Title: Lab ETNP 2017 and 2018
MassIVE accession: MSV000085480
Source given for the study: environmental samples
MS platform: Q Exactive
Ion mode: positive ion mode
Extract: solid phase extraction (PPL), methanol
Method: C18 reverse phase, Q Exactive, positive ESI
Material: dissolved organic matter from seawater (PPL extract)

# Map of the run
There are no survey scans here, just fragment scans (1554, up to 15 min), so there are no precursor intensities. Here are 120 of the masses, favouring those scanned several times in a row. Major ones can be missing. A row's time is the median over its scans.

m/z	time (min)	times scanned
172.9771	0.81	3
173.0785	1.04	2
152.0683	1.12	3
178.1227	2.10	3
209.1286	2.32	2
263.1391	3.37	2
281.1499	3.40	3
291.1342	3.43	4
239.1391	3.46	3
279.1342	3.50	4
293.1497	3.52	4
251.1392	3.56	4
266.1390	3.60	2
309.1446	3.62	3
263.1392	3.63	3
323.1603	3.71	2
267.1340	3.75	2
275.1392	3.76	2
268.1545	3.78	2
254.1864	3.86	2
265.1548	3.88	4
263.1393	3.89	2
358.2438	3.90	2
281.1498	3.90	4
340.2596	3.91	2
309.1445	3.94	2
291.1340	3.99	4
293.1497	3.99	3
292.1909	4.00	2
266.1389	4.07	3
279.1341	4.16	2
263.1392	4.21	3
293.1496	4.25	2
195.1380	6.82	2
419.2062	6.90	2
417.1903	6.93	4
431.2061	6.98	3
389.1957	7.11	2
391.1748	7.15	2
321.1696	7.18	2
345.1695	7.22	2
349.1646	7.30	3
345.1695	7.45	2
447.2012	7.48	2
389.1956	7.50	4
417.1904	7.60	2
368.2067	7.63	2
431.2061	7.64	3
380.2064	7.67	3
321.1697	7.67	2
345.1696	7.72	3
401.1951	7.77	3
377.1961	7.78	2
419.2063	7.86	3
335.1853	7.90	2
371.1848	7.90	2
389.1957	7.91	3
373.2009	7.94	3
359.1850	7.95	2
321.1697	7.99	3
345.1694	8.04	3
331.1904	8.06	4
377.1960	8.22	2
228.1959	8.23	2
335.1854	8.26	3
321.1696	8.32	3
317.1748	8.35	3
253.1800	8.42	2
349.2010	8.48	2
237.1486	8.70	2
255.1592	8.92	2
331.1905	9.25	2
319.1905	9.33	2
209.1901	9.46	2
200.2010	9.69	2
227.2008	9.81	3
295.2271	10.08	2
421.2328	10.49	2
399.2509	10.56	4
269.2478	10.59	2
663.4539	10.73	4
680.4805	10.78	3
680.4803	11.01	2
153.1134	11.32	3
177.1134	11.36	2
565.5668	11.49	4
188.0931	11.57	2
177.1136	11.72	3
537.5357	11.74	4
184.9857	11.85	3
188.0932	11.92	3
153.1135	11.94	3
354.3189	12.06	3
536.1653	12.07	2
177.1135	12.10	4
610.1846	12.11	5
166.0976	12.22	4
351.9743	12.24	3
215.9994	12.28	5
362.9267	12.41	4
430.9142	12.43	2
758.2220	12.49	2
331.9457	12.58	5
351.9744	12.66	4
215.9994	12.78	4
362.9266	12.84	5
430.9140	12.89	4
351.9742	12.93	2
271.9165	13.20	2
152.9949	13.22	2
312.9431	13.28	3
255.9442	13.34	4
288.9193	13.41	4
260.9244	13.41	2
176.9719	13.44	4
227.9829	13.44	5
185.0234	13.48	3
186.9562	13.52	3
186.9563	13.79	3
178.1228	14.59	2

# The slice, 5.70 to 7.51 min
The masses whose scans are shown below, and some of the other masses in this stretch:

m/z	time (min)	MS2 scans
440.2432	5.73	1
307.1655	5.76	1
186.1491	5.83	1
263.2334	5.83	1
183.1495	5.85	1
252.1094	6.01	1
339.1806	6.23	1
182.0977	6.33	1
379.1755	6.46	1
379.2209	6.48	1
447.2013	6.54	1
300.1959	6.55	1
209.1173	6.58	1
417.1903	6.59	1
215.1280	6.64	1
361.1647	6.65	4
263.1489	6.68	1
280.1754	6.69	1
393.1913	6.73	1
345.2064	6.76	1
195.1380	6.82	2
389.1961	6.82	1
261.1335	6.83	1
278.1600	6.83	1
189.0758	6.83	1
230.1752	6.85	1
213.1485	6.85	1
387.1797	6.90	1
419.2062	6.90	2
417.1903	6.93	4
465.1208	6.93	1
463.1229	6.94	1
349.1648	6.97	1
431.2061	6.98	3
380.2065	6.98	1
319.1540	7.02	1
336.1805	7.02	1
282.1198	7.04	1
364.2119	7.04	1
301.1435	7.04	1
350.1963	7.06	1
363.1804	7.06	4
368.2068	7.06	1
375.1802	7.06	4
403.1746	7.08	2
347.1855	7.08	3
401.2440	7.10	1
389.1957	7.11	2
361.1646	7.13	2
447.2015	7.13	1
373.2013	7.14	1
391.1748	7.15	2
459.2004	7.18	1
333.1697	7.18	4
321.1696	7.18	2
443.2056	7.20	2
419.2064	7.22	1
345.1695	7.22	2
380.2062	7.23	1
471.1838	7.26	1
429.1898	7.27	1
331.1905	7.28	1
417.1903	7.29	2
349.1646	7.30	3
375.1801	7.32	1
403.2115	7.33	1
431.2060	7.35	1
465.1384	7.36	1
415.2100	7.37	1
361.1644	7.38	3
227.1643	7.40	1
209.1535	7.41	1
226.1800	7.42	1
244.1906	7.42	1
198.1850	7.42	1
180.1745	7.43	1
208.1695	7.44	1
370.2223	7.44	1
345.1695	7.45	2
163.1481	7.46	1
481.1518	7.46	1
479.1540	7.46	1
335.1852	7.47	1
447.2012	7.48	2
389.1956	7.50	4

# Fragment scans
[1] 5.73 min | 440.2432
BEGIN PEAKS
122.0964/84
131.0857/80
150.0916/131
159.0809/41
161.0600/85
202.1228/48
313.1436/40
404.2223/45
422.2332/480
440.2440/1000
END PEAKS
Ion formula C26H34NO5+; adduct and structure open.
Peaks:
122.0964: C8H12N+
131.0857: C10H11+
150.0916: C9H12NO+
159.0809: C11H11O+
161.0600: C10H9O2+
202.1228: C13H16NO+
313.1436: C19H21O4+
404.2223: C26H30NO3+ loss of 2 H2O
422.2332: C26H32NO4+ loss of H2O
440.2440: precursor

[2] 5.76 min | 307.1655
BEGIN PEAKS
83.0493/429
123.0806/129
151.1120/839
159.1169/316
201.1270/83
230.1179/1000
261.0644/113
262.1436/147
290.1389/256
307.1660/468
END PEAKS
Ion formula C16H23N2O4+; adduct and structure open.
Peaks:
83.0493: C5H7O+
123.0806: C8H11O+
151.1120: C10H15O+
159.1169: C12H15+
201.1270: C14H17O+
230.1179: C14H16NO2+ loss of C2H7NO2
262.1436: C15H20NO3+ loss of CH3NO
290.1389: C16H20NO4+ loss of NH3
307.1660: precursor

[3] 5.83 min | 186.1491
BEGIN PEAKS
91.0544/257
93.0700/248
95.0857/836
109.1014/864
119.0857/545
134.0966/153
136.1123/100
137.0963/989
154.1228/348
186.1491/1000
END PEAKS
Ion formula C10H20NO2+; adduct and structure open.
Peaks:
91.0544: C7H7+
93.0700: C7H9+
95.0857: C7H11+ loss of C3H9NO2
109.1014: C8H13+ loss of C2H7NO2
119.0857: C9H11+
134.0966: C9H12N+
136.1123: C9H14N+
137.0963: C9H13O+
154.1228: C9H16NO+ loss of CH4O
186.1491: precursor

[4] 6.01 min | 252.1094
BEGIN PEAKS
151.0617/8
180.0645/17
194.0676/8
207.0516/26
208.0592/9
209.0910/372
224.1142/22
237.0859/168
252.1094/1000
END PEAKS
Tentative composition C10H14N5O3+.
Peaks:
207.0516: C8H7N4O3+ loss of C2H7N
209.0910: C8H11N5O2+•
224.1142: C9H14N5O2+ loss of CO
237.0859: C9H11N5O3+•
252.1094: precursor

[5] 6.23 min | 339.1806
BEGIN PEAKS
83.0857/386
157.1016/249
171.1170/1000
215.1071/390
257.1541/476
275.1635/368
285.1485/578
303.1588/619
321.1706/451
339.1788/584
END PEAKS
C18H27O6+; most likely C18H26O6 as [M+H]+. No structure assigned.
Peaks:
83.0857: C6H11+
157.1016: C12H13+
171.1170: C13H15+
257.1541: C17H21O2+
275.1635: C17H23O3+ loss of CH2O2 + H2O
285.1485: C18H21O3+ loss of 3 H2O
303.1588: C18H23O4+ loss of 2 H2O
321.1706: C18H25O5+ loss of H2O
339.1788: precursor

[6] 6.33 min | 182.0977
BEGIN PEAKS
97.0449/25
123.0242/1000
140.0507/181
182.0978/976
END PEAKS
C10H13FNO+; most likely C10H12FNO as [M+H]+. No structure assigned.
Peaks:
123.0242: C7H4FO+ loss of C3H9N
140.0507: C7H7FNO+ loss of C3H6
182.0978: precursor

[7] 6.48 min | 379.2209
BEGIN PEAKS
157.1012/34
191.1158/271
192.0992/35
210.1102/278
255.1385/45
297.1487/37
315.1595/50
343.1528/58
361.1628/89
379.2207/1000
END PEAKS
C18H32N2NaO5+; most likely C18H32N2O5 as [M+Na]+. No structure assigned. Another ion of the same compound would help confirm this.
Peaks:
157.1012: C12H13+
191.1158: C9H16N2NaO+
192.0992: C9H15NNaO2+
210.1102: C9H17NNaO3+
255.1385: C17H19O2+
379.2207: precursor

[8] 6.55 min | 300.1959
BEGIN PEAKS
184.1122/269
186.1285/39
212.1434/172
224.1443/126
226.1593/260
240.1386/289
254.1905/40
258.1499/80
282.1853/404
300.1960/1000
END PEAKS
C19H26NO2+; most likely C19H25NO2 as [M+H]+. No structure assigned.
Peaks:
184.1122: C13H14N+
186.1285: C13H16N+
212.1434: C15H18N+ loss of C4H8O2
224.1443: C16H18N+ loss of C3H8O2
226.1593: C16H20N+ loss of C3H6O2
240.1386: C16H18NO+ loss of C3H8O
254.1905: C18H24N+ loss of CH2O2
258.1499: C16H20NO2+ loss of C3H6
282.1853: C19H24NO+ loss of H2O
300.1960: precursor

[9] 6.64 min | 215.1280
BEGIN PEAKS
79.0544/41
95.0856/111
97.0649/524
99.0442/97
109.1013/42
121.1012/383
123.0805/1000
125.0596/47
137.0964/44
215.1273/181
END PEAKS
Ion formula C11H19O4+; adduct and structure open.
Peaks:
79.0544: C6H7+
95.0856: C7H11+
97.0649: C6H9O+
99.0442: C5H7O2+
109.1013: C8H13+
121.1012: C9H13+ loss of C2H6O4
123.0805: C8H11O+ loss of C3H8O3
125.0596: C7H9O2+ loss of C4H10O2
137.0964: C9H13O+ loss of C2H6O3
215.1273: precursor

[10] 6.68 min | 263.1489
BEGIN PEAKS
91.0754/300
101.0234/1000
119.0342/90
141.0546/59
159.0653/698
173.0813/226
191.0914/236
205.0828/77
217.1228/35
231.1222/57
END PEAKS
Ion formula C12H23O6+; adduct and structure open.
Peaks:
91.0754: C4H11O2+
101.0234: C4H5O3+
119.0342: C4H7O4+
141.0546: C7H9O3+
159.0653: C7H11O4+
173.0813: C8H13O4+ loss of C4H10O2
191.0914: C8H15O5+ loss of C4H8O
231.1222: C11H19O5+ loss of CH4O

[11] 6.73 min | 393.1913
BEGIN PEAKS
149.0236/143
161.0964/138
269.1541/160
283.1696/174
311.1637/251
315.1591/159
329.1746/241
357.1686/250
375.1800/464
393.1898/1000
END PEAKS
C21H29O7+; most likely C21H28O7 as [M+H]+. No structure assigned. Class: Prenol lipids.
Candidates for C21H28O7 [M+H]+, with the chance of each:
CC1=CC(=O)C(O)C2(C)C1CC1OC(=O)C(O)C3C4(C)OCC13C2C(O)C4C, p=0.05
CC1=CC(=O)C(O)C2(C)C1CC1OC(=O)C(C)C3C(C)C(O)C4(O)OCC13C42, p=0.04
Nothospondin, COC1=C(C)C2CC(=O)OC3CC4C(C)C(O)C(O)C(=O)C4(C)C(C1=O)C32C, p=0.04
something else, p=0.87
Peaks:
149.0236: C8H5O3+
161.0964: C11H13O+
269.1541: C18H21O2+
283.1696: C19H23O2+
311.1637: C20H23O3+
315.1591: C19H23O4+ loss of C2H6O3
329.1746: C20H25O4+ loss of CH2O2 + H2O
357.1686: C21H25O5+ loss of 2 H2O
375.1800: C21H27O6+ loss of H2O
393.1898: precursor

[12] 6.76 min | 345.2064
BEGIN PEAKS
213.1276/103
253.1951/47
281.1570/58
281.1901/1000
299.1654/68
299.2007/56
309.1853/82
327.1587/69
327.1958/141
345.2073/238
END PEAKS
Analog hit: 11a-Hydroxy-4,4,9-trimethyl-9-vinyl-1,2,3,4,9,10,11,11a-octahydrodibenzo[c,e]oxepine-5,7-dione | C=CC1(C)C=C2C(=O)OC(=O)C3=C(CCCC3(C)C)C2(O)CC1 | [M+H]+ | delta +28.0313 | +C2H4. That gives C21H28O4 ([M+H]+). Treat the relationship as a lead only.
Peaks:
213.1276: C15H17O+
253.1951: C19H25+ loss of C2H4O4
281.1901: C20H25O+ loss of CH2O2 + H2O
299.1654: C19H23O3+ loss of C2H6O
299.2007: C20H27O2+ loss of CH2O2
309.1853: C21H25O2+ loss of 2 H2O
327.1958: C21H27O3+ loss of H2O
345.2073: precursor

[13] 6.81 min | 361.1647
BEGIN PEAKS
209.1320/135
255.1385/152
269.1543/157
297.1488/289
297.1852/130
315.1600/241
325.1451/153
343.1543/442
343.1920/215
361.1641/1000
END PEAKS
C20H25O6+; most likely C20H24O6 as [M+H]+. No structure assigned.
Peaks:
209.1320: C16H17+
255.1385: C17H19O2+
269.1543: C18H21O2+ loss of C2H4O4
297.1488: C19H21O3+ loss of CH2O2 + H2O
315.1600: C19H23O4+ loss of CH2O2
325.1451: C20H21O4+ loss of 2 H2O
343.1543: C20H23O5+ loss of H2O
361.1641: precursor

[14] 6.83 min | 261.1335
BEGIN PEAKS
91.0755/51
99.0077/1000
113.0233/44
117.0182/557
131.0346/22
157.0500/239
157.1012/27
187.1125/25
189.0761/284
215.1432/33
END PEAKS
C12H21O6+; most likely C12H20O6 as [M+H]+. No structure assigned.
Peaks:
91.0755: C4H11O2+
99.0077: C4H3O3+
113.0233: C5H5O3+
117.0182: C4H5O4+
157.0500: C7H9O4+
189.0761: C8H13O5+ loss of C4H8O

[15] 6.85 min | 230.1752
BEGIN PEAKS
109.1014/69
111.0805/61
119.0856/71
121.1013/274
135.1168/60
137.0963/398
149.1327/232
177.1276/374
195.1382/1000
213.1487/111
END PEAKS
C12H24NO3+; most likely C12H20O3 as [M+NH4]+. No structure assigned. Class: Lactones.
Peaks:
109.1014: C8H13+
111.0805: C7H11O+
119.0856: C9H11+
121.1013: C9H13+
135.1168: C10H15+
137.0963: C9H13O+
149.1327: C11H17+
177.1276: C12H17O+ loss of 2 H2O + NH3
195.1382: C12H19O2+ loss of H2O + NH3
213.1487: C12H21O3+ loss of NH3

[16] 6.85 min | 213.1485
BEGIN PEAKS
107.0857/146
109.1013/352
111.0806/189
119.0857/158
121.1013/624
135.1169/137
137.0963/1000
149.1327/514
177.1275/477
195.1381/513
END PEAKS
Comes out with scan 15, and together they fit one molecule, C12H20O3, as [M+NH4]+ there and [M+H]+ here. The ion is then C12H21O3+.
Peaks:
107.0857: C8H11+
109.1013: C8H13+
111.0806: C7H11O+
119.0857: C9H11+
121.1013: C9H13+ loss of C3H8O3
135.1169: C10H15+ loss of C2H6O3
137.0963: C9H13O+ loss of C3H8O2
149.1327: C11H17+ loss of CH2O2 + H2O
177.1275: C12H17O+ loss of 2 H2O
195.1381: C12H19O2+ loss of H2O

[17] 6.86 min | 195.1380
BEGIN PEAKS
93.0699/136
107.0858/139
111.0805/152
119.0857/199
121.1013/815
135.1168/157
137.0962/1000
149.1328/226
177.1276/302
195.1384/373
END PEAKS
Elutes with scan 15, and together they fit one molecule, C12H20O3, as [M+NH4]+ there and [M+H-H2O]+ here. The ion is then C12H19O2+.
Peaks:
93.0699: C7H9+
107.0858: C8H11+ loss of C4H8O2
111.0805: C7H11O+ loss of C5H8O
119.0857: C9H11+ loss of C3H8O2
121.1013: C9H13+ loss of C3H6O2
135.1168: C10H15+ loss of C2H4O2
137.0962: C9H13O+ loss of C3H6O
149.1328: C11H17+ loss of CH2O2
177.1276: C12H17O+ loss of H2O
195.1384: precursor

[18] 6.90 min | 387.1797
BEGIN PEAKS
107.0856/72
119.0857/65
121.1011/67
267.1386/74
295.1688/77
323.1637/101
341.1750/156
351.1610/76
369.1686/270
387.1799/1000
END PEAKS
Ion formula C22H27O6+; adduct and structure open.
Peaks:
107.0856: C8H11+
119.0857: C9H11+
121.1011: C9H13+
267.1386: C18H19O2+
295.1688: C20H23O2+ loss of C2H4O4
323.1637: C21H23O3+ loss of CH2O2 + H2O
341.1750: C21H25O4+ loss of CH2O2
369.1686: C22H25O5+ loss of H2O
387.1799: precursor

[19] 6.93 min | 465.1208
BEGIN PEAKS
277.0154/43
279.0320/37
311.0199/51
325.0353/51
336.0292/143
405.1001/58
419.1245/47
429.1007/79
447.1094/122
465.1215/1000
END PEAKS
Losses from the precursor: H2O to 447.1094, 2 H2O to 429.1007, C2H4O2 to 405.1001.

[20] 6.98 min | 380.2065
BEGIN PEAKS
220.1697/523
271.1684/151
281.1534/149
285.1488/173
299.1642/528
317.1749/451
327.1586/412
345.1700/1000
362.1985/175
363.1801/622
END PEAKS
Ion formula C20H30NO6+; adduct and structure open.
Peaks:
220.1697: C14H22NO+
271.1684: C18H23O2+
281.1534: C19H21O2+
285.1488: C18H21O3+
299.1642: C19H23O3+
317.1749: C19H25O4+ loss of CH5NO2
327.1586: C20H23O4+ loss of 2 H2O + NH3
345.1700: C20H25O5+ loss of H2O + NH3
363.1801: C20H27O6+ loss of NH3

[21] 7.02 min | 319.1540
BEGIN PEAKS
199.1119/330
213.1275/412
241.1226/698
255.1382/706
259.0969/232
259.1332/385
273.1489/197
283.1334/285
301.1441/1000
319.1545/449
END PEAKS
Ion formula C18H23O5+; adduct and structure open.
Peaks:
199.1119: C14H15O+
213.1275: C15H17O+
241.1226: C16H17O2+ loss of C2H6O3
255.1382: C17H19O2+ loss of CH2O2 + H2O
259.0969: C15H15O4+ loss of C3H8O
259.1332: C16H19O3+ loss of C2H4O2
273.1489: C17H21O3+ loss of CH2O2
283.1334: C18H19O3+ loss of 2 H2O
301.1441: C18H21O4+ loss of H2O
319.1545: precursor

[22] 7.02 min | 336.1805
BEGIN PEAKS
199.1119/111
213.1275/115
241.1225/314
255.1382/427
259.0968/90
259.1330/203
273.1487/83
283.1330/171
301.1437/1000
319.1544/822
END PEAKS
C18H26NO5+; most likely C18H22O5 as [M+NH4]+. No structure assigned.
Peaks:
199.1119: C14H15O+
213.1275: C15H17O+
241.1225: C16H17O2+
255.1382: C17H19O2+
259.0968: C15H15O4+
259.1330: C16H19O3+ loss of C2H7NO2
273.1487: C17H21O3+ loss of CH5NO2
283.1330: C18H19O3+ loss of 2 H2O + NH3
301.1437: C18H21O4+ loss of H2O + NH3
319.1544: C18H23O5+ loss of NH3

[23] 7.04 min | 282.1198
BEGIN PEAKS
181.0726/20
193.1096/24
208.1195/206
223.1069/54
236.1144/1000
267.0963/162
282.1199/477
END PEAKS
C11H16N5O4+; most likely C11H15N5O4 as [M+H]+. No structure assigned.
Peaks:
208.1195: C9H14N5O+ loss of C2H2O3
236.1144: C10H14N5O2+ loss of CH2O2
267.0963: C10H13N5O4+•
282.1199: precursor

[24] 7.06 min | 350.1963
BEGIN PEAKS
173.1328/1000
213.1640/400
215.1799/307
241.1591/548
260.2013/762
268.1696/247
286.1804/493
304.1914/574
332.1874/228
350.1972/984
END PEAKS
Ion formula C19H28NO5+; adduct and structure open.
Peaks:
173.1328: C13H17+
213.1640: C16H21+
215.1799: C16H23+
241.1591: C17H21O+
260.2013: C17H26NO+ loss of C2H2O4
268.1696: C18H22NO+
286.1804: C18H24NO2+ loss of CH2O2 + H2O
304.1914: C18H26NO3+ loss of CH2O2
332.1874: C19H26NO4+ loss of H2O
350.1972: precursor

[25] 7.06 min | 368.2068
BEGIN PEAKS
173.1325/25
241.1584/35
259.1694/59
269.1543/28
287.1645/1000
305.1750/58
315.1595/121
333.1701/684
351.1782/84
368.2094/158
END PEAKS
C19H30NO6+; most likely C19H26O6 as [M+NH4]+. No structure assigned.
Peaks:
259.1694: C17H23O2+
287.1645: C18H23O3+
305.1750: C18H25O4+ loss of CH5NO2
315.1595: C19H23O4+ loss of 2 H2O + NH3
333.1701: C19H25O5+ loss of H2O + NH3
368.2094: precursor

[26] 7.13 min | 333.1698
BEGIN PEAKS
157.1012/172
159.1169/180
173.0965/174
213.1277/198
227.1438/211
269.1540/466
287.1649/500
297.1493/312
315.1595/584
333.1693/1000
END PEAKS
Ion formula C19H25O5+; adduct and structure open.
Peaks:
157.1012: C12H13+
159.1169: C12H15+
173.0965: C12H13O+
213.1277: C15H17O+
227.1438: C16H19O+
269.1540: C18H21O2+ loss of CH2O2 + H2O
287.1649: C18H23O3+ loss of CH2O2
297.1493: C19H21O3+ loss of 2 H2O
315.1595: C19H23O4+ loss of H2O
333.1693: precursor

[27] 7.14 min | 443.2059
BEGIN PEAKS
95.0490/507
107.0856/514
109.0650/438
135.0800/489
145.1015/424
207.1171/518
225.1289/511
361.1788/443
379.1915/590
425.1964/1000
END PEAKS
Tentative composition C25H31O7+.
Peaks:
95.0490: C6H7O+
107.0856: C8H11+
109.0650: C7H9O+
135.0800: C9H11O+
145.1015: C11H13+
207.1171: C16H15+
361.1788: C24H25O3+
379.1915: C24H27O4+ loss of CH2O2 + H2O
425.1964: C25H29O6+ loss of H2O

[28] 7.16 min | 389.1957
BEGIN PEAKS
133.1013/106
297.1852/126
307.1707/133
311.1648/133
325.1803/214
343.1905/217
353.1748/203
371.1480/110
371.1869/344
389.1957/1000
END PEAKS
Ion formula C22H29O6+; adduct and structure open.
Peaks:
133.1013: C10H13+
297.1852: C20H25O2+ loss of C2H4O4
307.1707: C21H23O2+
311.1648: C20H23O3+ loss of C2H6O3
325.1803: C21H25O3+ loss of CH2O2 + H2O
343.1905: C21H27O4+ loss of CH2O2
353.1748: C22H25O4+ loss of 2 H2O
371.1869: C22H27O5+ loss of H2O
389.1957: precursor

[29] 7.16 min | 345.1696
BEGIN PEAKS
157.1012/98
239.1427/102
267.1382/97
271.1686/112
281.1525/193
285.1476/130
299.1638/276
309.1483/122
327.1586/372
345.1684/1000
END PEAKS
Ion formula C20H25O5+; adduct and structure open.
Peaks:
157.1012: C12H13+
239.1427: C17H19O+
267.1382: C18H19O2+ loss of C2H6O3
271.1686: C18H23O2+ loss of C2H2O3
285.1476: C18H21O3+ loss of C2H4O2
299.1638: C19H23O3+ loss of CH2O2
309.1483: C20H21O3+ loss of 2 H2O
327.1586: C20H23O4+ loss of H2O
345.1684: precursor

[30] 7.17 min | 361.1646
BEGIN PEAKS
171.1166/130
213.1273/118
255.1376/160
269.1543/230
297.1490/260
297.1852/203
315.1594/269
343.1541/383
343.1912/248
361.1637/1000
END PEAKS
C20H25O6+; most likely C20H24O6 as [M+H]+. No structure assigned.
Peaks:
171.1166: C13H15+
213.1273: C15H17O+
255.1376: C17H19O2+
269.1543: C18H21O2+ loss of C2H4O4
297.1490: C19H21O3+ loss of CH2O2 + H2O
315.1594: C19H23O4+ loss of CH2O2
343.1541: C20H23O5+ loss of H2O
361.1637: precursor

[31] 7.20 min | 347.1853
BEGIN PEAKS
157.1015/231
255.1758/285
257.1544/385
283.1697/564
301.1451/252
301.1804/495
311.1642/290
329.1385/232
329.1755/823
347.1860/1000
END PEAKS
Ion formula C20H27O5+; adduct and structure open.
Peaks:
157.1015: C12H13+
257.1544: C17H21O2+ loss of C3H6O3
283.1697: C19H23O2+ loss of CH2O2 + H2O
301.1804: C19H25O3+ loss of CH2O2
311.1642: C20H23O3+ loss of 2 H2O
329.1755: C20H25O4+ loss of H2O
347.1860: precursor

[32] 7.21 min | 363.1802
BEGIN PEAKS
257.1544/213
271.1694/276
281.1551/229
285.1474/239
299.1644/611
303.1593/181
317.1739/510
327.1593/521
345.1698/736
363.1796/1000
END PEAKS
Ion formula C20H27O6+; adduct and structure open.
Peaks:
257.1544: C17H21O2+
271.1694: C18H23O2+ loss of C2H4O4
281.1551: C19H21O2+
299.1644: C19H23O3+ loss of CH2O2 + H2O
303.1593: C18H23O4+ loss of C2H4O2
317.1739: C19H25O4+ loss of CH2O2
327.1593: C20H23O4+ loss of 2 H2O
345.1698: C20H25O5+ loss of H2O
363.1796: precursor

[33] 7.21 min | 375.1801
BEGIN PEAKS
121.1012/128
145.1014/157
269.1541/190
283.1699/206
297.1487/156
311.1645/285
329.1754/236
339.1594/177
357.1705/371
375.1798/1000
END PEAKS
Ion formula C21H27O6+; adduct and structure open.
Peaks:
121.1012: C9H13+
145.1014: C11H13+
269.1541: C18H21O2+
283.1699: C19H23O2+ loss of C2H4O4
297.1487: C19H21O3+ loss of C2H6O3
311.1645: C20H23O3+ loss of CH2O2 + H2O
329.1754: C20H25O4+ loss of CH2O2
339.1594: C21H23O4+ loss of 2 H2O
357.1705: C21H25O5+ loss of H2O
375.1798: precursor

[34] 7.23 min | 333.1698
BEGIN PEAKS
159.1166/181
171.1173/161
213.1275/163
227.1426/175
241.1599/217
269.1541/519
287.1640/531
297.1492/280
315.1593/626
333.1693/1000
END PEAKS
Ion formula C19H25O5+; adduct and structure open.
Peaks:
159.1166: C12H15+
171.1173: C13H15+
213.1275: C15H17O+
227.1426: C16H19O+
241.1599: C17H21O+ loss of C2H4O4
269.1541: C18H21O2+ loss of CH2O2 + H2O
287.1640: C18H23O3+ loss of CH2O2
297.1492: C19H21O3+ loss of 2 H2O
315.1593: C19H23O4+ loss of H2O
333.1693: precursor

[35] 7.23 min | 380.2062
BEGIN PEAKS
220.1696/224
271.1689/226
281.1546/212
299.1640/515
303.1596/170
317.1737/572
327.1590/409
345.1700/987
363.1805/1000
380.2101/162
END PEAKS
Ion formula C20H30NO6+; adduct and structure open.
Peaks:
220.1696: C14H22NO+
271.1689: C18H23O2+
281.1546: C19H21O2+
299.1640: C19H23O3+
303.1596: C18H23O4+ loss of C2H7NO2
317.1737: C19H25O4+ loss of CH5NO2
327.1590: C20H23O4+ loss of 2 H2O + NH3
345.1700: C20H25O5+ loss of H2O + NH3
363.1805: C20H27O6+ loss of NH3
380.2101: precursor

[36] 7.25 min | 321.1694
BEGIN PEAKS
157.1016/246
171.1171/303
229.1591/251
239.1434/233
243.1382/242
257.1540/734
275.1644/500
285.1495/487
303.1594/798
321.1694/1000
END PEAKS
C18H25O5+; most likely C18H24O5 as [M+H]+. No structure assigned.
Peaks:
157.1016: C12H13+
171.1171: C13H15+
229.1591: C16H21O+ loss of C2H4O4
239.1434: C17H19O+
243.1382: C16H19O2+ loss of C2H6O3
257.1540: C17H21O2+ loss of CH2O2 + H2O
275.1644: C17H23O3+ loss of CH2O2
285.1495: C18H21O3+ loss of 2 H2O
303.1594: C18H23O4+ loss of H2O
321.1694: precursor

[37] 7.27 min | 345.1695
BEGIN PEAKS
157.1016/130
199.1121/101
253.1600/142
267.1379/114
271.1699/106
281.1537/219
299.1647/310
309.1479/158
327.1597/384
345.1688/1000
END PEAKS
Ion formula C20H25O5+; adduct and structure open.
Peaks:
157.1016: C12H13+
199.1121: C14H15O+
253.1600: C18H21O+ loss of C2H4O4
267.1379: C18H19O2+ loss of C2H6O3
271.1699: C18H23O2+ loss of C2H2O3
281.1537: C19H21O2+ loss of CH2O2 + H2O
299.1647: C19H23O3+ loss of CH2O2
309.1479: C20H21O3+ loss of 2 H2O
327.1597: C20H23O4+ loss of H2O
345.1688: precursor

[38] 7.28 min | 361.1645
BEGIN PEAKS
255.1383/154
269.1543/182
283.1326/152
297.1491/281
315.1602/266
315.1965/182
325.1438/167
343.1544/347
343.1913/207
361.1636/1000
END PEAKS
C20H25O6+; most likely C20H24O6 as [M+H]+. No structure assigned.
Peaks:
255.1383: C17H19O2+
269.1543: C18H21O2+ loss of C2H4O4
283.1326: C18H19O3+ loss of C2H6O3
297.1491: C19H21O3+ loss of CH2O2 + H2O
315.1602: C19H23O4+ loss of CH2O2
325.1438: C20H21O4+ loss of 2 H2O
343.1544: C20H23O5+ loss of H2O
361.1636: precursor

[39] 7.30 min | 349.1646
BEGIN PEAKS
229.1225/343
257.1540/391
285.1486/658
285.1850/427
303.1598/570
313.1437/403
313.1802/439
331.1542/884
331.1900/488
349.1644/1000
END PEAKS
C19H25O6+; most likely C19H24O6 as [M+H]+. No structure assigned.
Peaks:
229.1225: C15H17O2+
257.1540: C17H21O2+ loss of C2H4O4
285.1486: C18H21O3+ loss of CH2O2 + H2O
303.1598: C18H23O4+ loss of CH2O2
313.1437: C19H21O4+ loss of 2 H2O
331.1542: C19H23O5+ loss of H2O
349.1644: precursor

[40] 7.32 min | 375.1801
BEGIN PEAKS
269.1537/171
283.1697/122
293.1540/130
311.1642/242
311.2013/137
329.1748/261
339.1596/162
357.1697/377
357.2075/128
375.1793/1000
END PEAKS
Ion formula C21H27O6+; adduct and structure open.
Peaks:
269.1537: C18H21O2+
283.1697: C19H23O2+ loss of C2H4O4
293.1540: C20H21O2+
311.1642: C20H23O3+ loss of CH2O2 + H2O
329.1748: C20H25O4+ loss of CH2O2
339.1596: C21H23O4+ loss of 2 H2O
357.1697: C21H25O5+ loss of H2O
375.1793: precursor

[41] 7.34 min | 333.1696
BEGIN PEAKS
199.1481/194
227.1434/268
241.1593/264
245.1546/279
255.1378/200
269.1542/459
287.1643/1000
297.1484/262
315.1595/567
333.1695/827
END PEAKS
Ion formula C19H25O5+; adduct and structure open.
Peaks:
199.1481: C15H19+
227.1434: C16H19O+
241.1593: C17H21O+ loss of C2H4O4
245.1546: C16H21O2+ loss of C3H4O3
255.1378: C17H19O2+ loss of C2H6O3
269.1542: C18H21O2+ loss of CH2O2 + H2O
287.1643: C18H23O3+ loss of CH2O2
297.1484: C19H21O3+ loss of 2 H2O
315.1595: C19H23O4+ loss of H2O
333.1695: precursor

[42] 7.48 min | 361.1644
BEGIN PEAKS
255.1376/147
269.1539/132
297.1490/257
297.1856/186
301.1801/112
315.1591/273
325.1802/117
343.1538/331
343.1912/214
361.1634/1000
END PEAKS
C20H25O6+; most likely C20H24O6 as [M+H]+. No structure assigned.
Peaks:
255.1376: C17H19O2+
269.1539: C18H21O2+ loss of C2H4O4
297.1490: C19H21O3+ loss of CH2O2 + H2O
315.1591: C19H23O4+ loss of CH2O2
343.1538: C20H23O5+ loss of H2O
361.1634: precursor

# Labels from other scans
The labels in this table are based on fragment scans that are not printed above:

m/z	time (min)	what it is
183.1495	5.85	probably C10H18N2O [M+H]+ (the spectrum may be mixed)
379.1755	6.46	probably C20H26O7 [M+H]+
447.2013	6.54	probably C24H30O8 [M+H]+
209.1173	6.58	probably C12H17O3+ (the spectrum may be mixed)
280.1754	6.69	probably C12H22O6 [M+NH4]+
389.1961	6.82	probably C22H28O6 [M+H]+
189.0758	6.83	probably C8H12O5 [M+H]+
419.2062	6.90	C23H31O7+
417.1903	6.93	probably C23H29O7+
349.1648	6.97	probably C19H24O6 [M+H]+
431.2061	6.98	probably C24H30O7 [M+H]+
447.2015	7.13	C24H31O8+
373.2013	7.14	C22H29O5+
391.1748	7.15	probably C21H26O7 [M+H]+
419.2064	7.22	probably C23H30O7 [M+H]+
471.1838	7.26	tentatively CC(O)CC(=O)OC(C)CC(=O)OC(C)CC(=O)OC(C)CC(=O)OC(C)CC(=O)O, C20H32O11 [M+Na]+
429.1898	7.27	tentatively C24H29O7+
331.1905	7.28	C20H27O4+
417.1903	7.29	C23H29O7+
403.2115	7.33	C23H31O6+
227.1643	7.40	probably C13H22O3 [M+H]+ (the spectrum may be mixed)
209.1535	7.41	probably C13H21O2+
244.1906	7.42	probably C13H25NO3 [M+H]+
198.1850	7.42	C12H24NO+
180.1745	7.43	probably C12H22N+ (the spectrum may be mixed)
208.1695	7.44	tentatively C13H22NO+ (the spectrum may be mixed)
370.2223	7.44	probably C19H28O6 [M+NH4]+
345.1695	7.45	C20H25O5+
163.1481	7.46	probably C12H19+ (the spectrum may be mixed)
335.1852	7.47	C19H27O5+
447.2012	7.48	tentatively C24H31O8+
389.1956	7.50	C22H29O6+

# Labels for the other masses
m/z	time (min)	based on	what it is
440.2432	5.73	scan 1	C26H34NO5+
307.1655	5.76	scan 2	C16H23N2O4+
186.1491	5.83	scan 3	C10H20NO2+
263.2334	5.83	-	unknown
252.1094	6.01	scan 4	tentatively C10H14N5O3+
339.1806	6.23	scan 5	probably C18H26O6 [M+H]+
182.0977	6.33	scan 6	probably C10H12FNO [M+H]+
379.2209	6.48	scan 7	probably C18H32N2O5 [M+Na]+
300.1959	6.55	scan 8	probably C19H25NO2 [M+H]+
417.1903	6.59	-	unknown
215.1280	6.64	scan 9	C11H19O4+
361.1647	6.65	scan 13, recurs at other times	probably C20H24O6 [M+H]+ (perhaps background, or a peak's tail)
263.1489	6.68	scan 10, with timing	probably [M+H]+ of the molecule that gives 280.1754 (C12H22O6)
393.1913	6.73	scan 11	probably C21H28O7 [M+H]+
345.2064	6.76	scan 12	probably C21H28O4 [M+H]+
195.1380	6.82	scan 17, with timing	probably [M+H-H2O]+ of the molecule that gives 213.1485 (C12H20O3)
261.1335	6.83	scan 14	probably C12H20O6 [M+H]+
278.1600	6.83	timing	probably [M+NH4]+ of the molecule that gives 261.1335 (C12H20O6)
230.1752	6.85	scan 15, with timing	probably [M+NH4]+ of the molecule that gives 213.1485 (C12H20O3)
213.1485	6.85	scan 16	probably C12H20O3 [M+H]+
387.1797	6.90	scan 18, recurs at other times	C22H27O6+ (perhaps background, or a peak's tail)
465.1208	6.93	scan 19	unknown
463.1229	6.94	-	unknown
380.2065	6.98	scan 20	C20H30NO6+
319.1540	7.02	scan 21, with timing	probably [M+H]+ of the molecule that gives 336.1805 (C18H22O5)
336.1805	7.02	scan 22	probably C18H22O5 [M+NH4]+
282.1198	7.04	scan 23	probably C11H15N5O4 [M+H]+
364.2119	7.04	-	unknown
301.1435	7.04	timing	probably [M+H-H2O]+ of the molecule that gives 336.1805 (C18H22O5)
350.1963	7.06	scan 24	C19H28NO5+
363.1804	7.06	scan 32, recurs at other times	C20H27O6+ (perhaps background, or a peak's tail)
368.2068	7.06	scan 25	probably C19H26O6 [M+NH4]+
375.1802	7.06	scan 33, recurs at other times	C21H27O6+ (perhaps background, or a peak's tail)
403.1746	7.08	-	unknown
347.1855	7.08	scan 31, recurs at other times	C20H27O5+ (perhaps background, or a peak's tail)
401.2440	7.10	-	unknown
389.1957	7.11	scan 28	C22H29O6+
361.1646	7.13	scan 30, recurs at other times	probably C20H24O6 [M+H]+ (perhaps background, or a peak's tail)
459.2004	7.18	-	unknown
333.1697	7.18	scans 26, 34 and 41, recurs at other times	C19H25O5+ (perhaps background, or a peak's tail)
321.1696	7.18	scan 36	probably C18H24O5 [M+H]+
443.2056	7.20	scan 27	tentatively C25H31O7+
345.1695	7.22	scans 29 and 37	C20H25O5+
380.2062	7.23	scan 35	C20H30NO6+
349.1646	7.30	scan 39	probably C19H24O6 [M+H]+
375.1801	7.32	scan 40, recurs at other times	C21H27O6+ (perhaps background, or a peak's tail)
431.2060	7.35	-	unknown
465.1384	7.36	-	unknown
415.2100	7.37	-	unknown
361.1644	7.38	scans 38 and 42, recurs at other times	probably C20H24O6 [M+H]+ (perhaps background, or a peak's tail)
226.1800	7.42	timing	probably [M+H-H2O]+ of the molecule that gives 244.1906 (C13H25NO3)
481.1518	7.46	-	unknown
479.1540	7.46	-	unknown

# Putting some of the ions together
- At 6.69 min, 2 masses probably come from one molecule, C12H22O6: 280.1754 [M+NH4]+ and 263.1489 [M+H]+.
- At 6.83 min, 2 masses probably come from one molecule, C12H20O6: 261.1335 [M+H]+ and 278.1600 [M+NH4]+.
- At 6.85 min, 3 masses probably come from one molecule, C12H20O3: 213.1485 [M+H]+, 230.1752 [M+NH4]+ and 195.1380 [M+H-H2O]+.
- At 7.02 min, 3 masses probably come from one molecule, C18H22O5: 336.1805 [M+NH4]+, 319.1540 [M+H]+ and 301.1435 [M+H-H2O]+.
- At 7.42 min, 2 masses probably come from one molecule, C13H25NO3: 244.1906 [M+H]+ and 226.1800 [M+H-H2O]+.